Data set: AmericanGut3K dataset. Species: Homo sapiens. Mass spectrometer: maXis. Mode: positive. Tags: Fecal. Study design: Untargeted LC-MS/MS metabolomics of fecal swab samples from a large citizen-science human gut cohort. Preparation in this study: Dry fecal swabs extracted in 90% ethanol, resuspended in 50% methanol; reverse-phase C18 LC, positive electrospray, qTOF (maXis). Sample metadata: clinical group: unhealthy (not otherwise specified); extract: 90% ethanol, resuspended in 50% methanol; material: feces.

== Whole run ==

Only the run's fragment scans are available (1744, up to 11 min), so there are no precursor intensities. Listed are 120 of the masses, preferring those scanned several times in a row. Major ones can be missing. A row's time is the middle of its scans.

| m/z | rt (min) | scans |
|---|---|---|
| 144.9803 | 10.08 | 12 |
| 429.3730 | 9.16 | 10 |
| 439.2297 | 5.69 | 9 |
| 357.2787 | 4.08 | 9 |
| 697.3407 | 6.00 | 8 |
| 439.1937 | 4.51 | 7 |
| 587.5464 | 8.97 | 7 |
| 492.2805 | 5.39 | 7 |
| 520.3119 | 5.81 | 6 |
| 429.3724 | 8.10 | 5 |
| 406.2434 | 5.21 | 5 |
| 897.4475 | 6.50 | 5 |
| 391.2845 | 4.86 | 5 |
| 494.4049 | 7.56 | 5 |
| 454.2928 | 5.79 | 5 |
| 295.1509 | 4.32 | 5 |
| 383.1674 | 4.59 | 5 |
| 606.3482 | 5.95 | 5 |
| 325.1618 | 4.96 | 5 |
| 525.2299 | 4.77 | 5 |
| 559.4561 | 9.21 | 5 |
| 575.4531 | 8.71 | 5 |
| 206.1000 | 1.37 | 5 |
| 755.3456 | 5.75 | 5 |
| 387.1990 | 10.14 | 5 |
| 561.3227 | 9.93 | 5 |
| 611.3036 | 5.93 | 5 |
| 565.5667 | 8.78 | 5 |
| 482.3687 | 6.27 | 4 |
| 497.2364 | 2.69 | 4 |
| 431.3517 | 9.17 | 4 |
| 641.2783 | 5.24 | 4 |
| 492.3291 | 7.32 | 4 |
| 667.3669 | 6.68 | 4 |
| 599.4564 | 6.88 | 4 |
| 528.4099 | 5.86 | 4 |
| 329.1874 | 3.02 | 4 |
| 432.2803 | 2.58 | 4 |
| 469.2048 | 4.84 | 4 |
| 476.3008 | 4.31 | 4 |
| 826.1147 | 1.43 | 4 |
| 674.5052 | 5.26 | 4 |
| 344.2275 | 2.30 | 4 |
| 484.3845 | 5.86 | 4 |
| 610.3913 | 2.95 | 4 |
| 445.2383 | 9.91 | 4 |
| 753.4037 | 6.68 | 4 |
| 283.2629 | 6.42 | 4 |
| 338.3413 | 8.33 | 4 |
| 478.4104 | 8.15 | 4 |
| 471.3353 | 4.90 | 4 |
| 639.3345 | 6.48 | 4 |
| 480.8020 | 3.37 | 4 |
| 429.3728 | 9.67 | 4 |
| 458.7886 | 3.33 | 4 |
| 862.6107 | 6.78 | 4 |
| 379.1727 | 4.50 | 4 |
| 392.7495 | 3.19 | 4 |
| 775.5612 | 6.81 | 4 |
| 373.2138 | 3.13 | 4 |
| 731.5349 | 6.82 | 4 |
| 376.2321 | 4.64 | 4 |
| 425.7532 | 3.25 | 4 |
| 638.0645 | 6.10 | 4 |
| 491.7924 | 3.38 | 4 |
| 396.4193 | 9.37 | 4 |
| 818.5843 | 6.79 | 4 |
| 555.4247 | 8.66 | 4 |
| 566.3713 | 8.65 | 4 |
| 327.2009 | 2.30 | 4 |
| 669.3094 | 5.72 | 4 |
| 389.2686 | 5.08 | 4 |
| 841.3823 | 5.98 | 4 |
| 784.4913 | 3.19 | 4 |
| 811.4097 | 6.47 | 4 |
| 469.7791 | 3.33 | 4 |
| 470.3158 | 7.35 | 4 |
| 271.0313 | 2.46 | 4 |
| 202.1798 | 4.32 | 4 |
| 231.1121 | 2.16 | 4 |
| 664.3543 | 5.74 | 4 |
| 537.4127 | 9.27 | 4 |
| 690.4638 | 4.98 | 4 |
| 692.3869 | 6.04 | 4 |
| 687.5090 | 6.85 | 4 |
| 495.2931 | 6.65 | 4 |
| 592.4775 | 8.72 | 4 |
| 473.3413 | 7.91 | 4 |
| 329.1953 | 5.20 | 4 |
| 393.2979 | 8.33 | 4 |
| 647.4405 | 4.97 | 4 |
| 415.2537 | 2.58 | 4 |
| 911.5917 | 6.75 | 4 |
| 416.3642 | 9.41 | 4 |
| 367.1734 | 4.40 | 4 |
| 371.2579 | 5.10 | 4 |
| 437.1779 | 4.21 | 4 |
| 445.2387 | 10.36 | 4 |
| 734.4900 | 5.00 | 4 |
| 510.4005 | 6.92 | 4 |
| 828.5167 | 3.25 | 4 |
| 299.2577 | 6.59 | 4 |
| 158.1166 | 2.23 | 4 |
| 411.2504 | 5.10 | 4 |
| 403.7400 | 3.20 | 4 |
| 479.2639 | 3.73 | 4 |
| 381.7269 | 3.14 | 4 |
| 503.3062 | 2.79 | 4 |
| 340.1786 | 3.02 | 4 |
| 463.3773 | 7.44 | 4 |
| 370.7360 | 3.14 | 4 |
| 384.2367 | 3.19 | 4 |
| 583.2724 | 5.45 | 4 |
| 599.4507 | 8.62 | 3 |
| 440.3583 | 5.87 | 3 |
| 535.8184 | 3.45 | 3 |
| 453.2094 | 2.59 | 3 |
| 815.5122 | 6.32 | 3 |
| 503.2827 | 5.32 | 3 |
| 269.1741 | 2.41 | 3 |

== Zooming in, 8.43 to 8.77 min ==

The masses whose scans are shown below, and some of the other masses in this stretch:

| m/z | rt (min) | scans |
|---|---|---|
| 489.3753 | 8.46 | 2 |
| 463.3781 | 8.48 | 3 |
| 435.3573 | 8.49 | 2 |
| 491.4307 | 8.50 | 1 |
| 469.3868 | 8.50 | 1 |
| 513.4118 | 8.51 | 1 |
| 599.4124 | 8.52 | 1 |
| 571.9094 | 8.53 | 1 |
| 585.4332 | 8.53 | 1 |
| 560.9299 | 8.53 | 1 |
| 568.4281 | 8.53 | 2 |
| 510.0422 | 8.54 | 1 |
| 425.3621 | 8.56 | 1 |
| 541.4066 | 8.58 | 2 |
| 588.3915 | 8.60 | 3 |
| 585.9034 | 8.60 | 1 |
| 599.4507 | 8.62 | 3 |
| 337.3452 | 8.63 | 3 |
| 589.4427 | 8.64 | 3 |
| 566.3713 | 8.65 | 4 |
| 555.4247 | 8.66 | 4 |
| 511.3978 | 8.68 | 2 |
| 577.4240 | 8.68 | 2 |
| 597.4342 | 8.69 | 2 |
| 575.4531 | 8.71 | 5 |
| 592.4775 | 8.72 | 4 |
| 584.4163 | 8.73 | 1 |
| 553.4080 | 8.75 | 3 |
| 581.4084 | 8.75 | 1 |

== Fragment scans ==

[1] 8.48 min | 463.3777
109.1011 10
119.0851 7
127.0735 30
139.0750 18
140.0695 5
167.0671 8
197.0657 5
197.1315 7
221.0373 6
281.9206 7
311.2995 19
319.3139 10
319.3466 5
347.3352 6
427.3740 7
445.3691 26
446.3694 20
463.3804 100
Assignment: Tentative composition C29H51O4+.

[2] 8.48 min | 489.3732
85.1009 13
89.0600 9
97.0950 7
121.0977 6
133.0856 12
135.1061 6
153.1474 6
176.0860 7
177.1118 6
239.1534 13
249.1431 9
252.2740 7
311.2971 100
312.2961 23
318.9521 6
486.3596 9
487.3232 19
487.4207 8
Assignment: Small ions: 89.0600 C4H9O2+, 85.1009 C6H13+.

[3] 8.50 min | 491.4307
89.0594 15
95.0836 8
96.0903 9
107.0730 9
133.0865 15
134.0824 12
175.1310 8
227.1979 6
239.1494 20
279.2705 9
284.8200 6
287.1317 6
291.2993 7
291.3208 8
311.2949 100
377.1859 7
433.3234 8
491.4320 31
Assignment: The ion is C28H59O6+. This scan alone may not settle the call. Much of the strong signal is not assigned to this ion.

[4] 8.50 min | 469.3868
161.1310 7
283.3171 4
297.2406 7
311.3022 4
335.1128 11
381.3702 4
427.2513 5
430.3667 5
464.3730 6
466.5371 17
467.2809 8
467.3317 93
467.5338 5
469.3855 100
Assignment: Tentative composition C26H54NaO5+. Another ion of the same compound would help confirm this.

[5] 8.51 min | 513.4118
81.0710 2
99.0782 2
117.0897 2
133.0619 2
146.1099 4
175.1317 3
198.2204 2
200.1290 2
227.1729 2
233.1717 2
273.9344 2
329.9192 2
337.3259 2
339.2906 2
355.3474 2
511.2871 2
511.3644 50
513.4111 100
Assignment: Tentative composition C28H58NaO6+. Another ion of the same compound would help confirm this.

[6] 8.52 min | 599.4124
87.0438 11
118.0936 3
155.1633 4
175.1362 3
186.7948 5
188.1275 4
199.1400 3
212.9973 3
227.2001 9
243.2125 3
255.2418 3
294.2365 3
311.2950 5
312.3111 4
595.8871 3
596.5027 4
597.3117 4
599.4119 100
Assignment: Tentative composition C33H59O9+. This scan alone may not settle the call.

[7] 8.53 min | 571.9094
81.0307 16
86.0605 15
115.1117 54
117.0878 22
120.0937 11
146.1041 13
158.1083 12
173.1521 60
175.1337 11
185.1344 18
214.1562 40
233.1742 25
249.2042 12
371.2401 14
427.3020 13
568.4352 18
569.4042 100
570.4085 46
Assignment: Small ions: 86.0605 C4H8NO+.

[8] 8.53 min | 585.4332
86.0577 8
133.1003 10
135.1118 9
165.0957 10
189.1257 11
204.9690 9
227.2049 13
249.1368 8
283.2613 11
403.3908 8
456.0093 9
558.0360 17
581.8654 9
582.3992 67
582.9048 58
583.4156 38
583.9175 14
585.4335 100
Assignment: Tentative composition C33H61O8+. This scan alone may not settle the call.

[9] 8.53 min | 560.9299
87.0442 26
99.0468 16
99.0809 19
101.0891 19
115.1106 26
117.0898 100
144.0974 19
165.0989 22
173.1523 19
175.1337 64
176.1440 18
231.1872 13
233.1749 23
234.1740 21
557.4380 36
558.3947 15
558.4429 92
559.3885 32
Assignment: Small ions: 99.0809 C6H11O+, 87.0442 C4H7O2+.

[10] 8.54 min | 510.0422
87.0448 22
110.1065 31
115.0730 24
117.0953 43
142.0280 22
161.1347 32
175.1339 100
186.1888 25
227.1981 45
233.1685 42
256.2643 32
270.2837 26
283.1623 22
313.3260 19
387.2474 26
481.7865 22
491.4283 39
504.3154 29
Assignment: Small ions: 87.0448 C4H7O2+.

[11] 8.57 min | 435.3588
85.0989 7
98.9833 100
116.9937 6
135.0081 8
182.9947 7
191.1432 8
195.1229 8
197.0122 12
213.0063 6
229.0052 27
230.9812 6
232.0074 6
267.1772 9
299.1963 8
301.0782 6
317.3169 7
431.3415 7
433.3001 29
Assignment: [M+H]+ of C24H51O4P; best candidate, uncertain: Tris(2-ethylhexyl)phosphate, CCCCC(CC)COP(=O)(OCC(CC)CCCC)OCC(CC)CCCC. Estimated probability 0.62. Likely class: Organic phosphoric acids and derivatives.
Possible structures for C24H51O4P [M+H]+ (probability): 0.62 Tris(2-ethylhexyl)phosphate, CCCCC(CC)COP(=O)(OCC(CC)CCCC)OCC(CC)CCCC; 0.08 dodecyl dihexyl phosphate, CCCCCCCCCCCCOP(=O)(OCCCCCC)OCCCCCC; 0.06 trioctyl phosphate, CCCCCCCCOP(=O)(OCCCCCCCC)OCCCCCCCC; 0.03 didodecyl hydrogen phosphate, CCCCCCCCCCCCOP(=O)(O)OCCCCCCCCCCCC; 0.21 something else
Peak formulas, by exact mass: 98.9833: H4O4P+; 191.1432: C13H19O+

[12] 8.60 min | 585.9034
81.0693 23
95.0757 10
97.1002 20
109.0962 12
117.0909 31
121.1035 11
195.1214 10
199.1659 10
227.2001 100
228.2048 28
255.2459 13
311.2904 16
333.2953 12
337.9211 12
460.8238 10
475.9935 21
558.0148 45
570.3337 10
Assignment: Small ions: 97.1002 C7H13+, 81.0693 C6H9+.

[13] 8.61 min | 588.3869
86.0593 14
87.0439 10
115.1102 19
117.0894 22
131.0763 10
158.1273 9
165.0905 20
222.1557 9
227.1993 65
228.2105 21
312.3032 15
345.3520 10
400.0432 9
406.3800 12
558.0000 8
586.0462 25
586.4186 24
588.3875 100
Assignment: Small ions: 87.0439 C4H7O2+, 86.0593 C4H8NO+.

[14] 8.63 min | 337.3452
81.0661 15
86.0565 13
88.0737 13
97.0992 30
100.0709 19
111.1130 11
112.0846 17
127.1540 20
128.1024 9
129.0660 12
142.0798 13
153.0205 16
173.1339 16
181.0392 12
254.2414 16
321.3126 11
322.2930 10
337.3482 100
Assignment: Tentative composition C23H45O+. This scan alone may not settle the call. Much of the strong signal is not assigned to this ion.

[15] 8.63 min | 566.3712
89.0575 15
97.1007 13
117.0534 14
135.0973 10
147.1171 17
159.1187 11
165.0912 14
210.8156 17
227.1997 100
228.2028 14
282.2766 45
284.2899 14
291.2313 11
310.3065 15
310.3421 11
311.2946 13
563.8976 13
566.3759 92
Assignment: Small ions: 147.1171 C11H15+, 117.0534 C5H9O3+, 97.1007 C7H13+.

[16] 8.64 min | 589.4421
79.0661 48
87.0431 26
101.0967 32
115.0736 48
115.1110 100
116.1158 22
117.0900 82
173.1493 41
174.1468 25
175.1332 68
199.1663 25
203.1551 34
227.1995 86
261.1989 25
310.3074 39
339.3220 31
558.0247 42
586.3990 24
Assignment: Tentative composition C36H61O6+. This scan alone may not settle the call.

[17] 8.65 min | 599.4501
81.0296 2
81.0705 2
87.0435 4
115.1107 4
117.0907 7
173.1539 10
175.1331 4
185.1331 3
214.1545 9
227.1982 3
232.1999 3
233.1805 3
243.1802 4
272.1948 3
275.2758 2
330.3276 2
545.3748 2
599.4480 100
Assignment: Tentative composition C32H64NaO8+. This scan alone may not settle the call.

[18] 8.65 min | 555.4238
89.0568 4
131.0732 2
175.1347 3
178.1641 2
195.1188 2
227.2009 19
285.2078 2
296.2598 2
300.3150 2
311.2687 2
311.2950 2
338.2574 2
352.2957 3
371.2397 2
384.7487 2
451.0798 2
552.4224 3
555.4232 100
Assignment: [M+Na]+ of C30H60O7; a weak lead is CCCCCCCCCCCC(=O)OCCOCCOCCOCCOCCOCCCCCCCC or something close to it. This scan alone may not settle the call. Estimated probability 0.63.
Peak formulas, by exact mass: 227.2009: C14H27O2+; 311.2950: C20H39O2+; 371.2397: C18H36NaO6+ (C12H24O lost); 555.4232: C30H60NaO7+ (precursor)

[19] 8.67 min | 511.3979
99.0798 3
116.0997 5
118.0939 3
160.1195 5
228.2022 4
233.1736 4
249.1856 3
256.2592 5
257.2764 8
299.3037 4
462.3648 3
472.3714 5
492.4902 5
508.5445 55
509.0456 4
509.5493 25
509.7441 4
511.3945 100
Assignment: Tentative composition C28H56NaO6+. This scan alone may not settle the call.

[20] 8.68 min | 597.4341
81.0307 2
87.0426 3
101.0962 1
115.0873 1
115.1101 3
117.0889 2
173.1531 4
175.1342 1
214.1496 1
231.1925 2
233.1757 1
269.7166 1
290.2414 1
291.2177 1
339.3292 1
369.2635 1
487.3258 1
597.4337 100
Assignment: Tentative composition C32H62NaO8+. Another ion of the same compound would help confirm this.

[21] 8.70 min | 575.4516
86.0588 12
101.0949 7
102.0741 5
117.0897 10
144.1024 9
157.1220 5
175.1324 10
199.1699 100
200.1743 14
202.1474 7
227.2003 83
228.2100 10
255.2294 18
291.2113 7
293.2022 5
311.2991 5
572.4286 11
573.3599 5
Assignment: Tentative composition C32H63O8+. This scan alone may not settle the call. Estimated probability 0.82.
Peak formulas, by exact mass: 101.0949: C6H13O+; 157.1220: C9H17O2+; 175.1324: C9H19O3+; 199.1699: C12H23O2+; 227.2003: C14H27O2+; 291.2113: C22H27+

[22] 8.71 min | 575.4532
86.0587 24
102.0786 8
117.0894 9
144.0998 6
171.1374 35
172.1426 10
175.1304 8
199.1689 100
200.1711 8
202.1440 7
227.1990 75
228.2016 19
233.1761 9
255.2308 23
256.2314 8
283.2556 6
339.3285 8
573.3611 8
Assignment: The ion is C32H63O8+. This scan alone may not settle the call. Estimated probability 0.92.
Possible structures for C32H62O8 [M+H]+ (probability): 0.10 CCCCCCCCCCCC(=O)OCCOCCOCCOCCOCCOC(=O)CCCCCCCCC; 0.90 something else
Peak formulas, by exact mass: 171.1374: C10H19O2+; 199.1689: C12H23O2+; 227.1990: C14H27O2+; 255.2308: C16H31O2+

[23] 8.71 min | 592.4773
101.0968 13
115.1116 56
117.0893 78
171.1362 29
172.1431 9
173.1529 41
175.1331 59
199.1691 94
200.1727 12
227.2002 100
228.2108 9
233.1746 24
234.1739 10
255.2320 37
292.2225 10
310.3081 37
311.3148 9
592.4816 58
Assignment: Small ions: 172.1431 C8H18N3O+, 101.0968 C6H13O+.

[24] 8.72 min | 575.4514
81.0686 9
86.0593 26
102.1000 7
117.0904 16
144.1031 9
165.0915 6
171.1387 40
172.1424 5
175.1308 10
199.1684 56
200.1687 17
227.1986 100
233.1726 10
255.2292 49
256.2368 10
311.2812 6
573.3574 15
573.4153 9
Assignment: Tentative composition C32H63O8+. This scan alone may not settle the call.

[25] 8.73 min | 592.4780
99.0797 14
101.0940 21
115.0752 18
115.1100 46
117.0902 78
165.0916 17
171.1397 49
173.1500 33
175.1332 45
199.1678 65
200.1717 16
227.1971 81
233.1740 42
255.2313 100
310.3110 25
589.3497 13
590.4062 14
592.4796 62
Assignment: Tentative composition C32H66NO8+. This scan alone may not settle the call. Estimated probability 0.78.
Peak formulas, by exact mass: 99.0797: C6H11O+; 115.0752: C6H11O2+; 117.0902: C6H13O2+; 165.0916: C10H13O2+; 175.1332: C9H19O3+; 199.1678: C12H23O2+; 233.1740: C12H25O4+; 255.2313: C16H31O2+; 310.3110: C20H40NO+; 592.4796: C32H66NO8+ (precursor)

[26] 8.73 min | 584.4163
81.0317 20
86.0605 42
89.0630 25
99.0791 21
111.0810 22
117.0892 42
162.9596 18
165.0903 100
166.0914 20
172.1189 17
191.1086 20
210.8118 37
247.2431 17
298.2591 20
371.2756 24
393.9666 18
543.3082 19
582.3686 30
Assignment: Tentative composition C32H58NO8+. Much of the strong signal is not assigned to this ion.

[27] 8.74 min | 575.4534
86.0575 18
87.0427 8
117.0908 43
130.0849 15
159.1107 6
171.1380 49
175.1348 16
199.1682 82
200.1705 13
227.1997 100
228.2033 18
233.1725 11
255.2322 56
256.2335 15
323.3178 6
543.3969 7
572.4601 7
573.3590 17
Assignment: The ion is C32H63O8+. This scan alone may not settle the call. Estimated probability 0.92.
Possible structures for C32H62O8 [M+H]+ (probability): 0.10 CCCCCCCCCCCC(=O)OCCOCCOCCOCCOCCOC(=O)CCCCCCCCC; 0.90 something else
Peak formulas, by exact mass: 117.0908: C6H13O2+; 171.1380: C10H19O2+; 199.1682: C12H23O2+; 227.1997: C14H27O2+; 255.2322: C16H31O2+

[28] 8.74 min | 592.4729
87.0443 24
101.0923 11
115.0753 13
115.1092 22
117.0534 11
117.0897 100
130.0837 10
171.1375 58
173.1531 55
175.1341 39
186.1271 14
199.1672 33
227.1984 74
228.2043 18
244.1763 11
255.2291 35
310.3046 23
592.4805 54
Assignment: Small ions: 117.0534 C5H9O3+, 87.0443 C4H7O2+.

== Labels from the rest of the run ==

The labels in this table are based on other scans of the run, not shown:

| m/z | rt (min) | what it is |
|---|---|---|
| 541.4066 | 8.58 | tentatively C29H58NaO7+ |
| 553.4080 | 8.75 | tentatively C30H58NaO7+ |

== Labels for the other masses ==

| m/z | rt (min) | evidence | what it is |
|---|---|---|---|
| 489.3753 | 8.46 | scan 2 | unassigned |
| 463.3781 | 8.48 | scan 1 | tentatively C29H51O4+ |
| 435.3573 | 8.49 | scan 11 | tentatively Tris(2-ethylhexyl)phosphate, C24H51O4P [M+H]+, usually a lab contaminant |
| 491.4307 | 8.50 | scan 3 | probably C28H59O6+ (the spectrum may be mixed) |
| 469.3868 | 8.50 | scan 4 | tentatively C26H54NaO5+ |
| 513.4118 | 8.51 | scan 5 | tentatively C28H58NaO6+ |
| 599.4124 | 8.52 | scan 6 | tentatively C33H59O9+ |
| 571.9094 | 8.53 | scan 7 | unassigned |
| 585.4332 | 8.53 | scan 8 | tentatively C33H61O8+ |
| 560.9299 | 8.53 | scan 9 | unassigned |
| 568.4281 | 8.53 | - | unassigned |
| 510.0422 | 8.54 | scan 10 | unassigned |
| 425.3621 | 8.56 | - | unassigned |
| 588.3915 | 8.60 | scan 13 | unassigned |
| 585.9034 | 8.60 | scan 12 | unassigned |
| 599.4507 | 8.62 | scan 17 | tentatively C32H64NaO8+ |
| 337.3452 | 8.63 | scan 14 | tentatively C23H45O+ (the spectrum may be mixed) |
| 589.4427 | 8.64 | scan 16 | tentatively C36H61O6+ |
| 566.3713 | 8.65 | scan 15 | unassigned |
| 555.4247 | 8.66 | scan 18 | tentatively CCCCCCCCCCCC(=O)OCCOCCOCCOCCOCCOCCCCCCCC or an isomer, C30H60O7 [M+Na]+, usually a lab contaminant |
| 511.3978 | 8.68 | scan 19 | tentatively C28H56NaO6+ |
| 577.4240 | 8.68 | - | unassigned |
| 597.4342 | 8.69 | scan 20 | tentatively C32H62NaO8+ |
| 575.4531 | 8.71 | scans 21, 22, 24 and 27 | tentatively C32H63O8+ |
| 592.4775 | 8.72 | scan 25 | tentatively C32H66NO8+ |
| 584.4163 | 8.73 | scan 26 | tentatively C32H58NO8+ (the spectrum may be mixed) |
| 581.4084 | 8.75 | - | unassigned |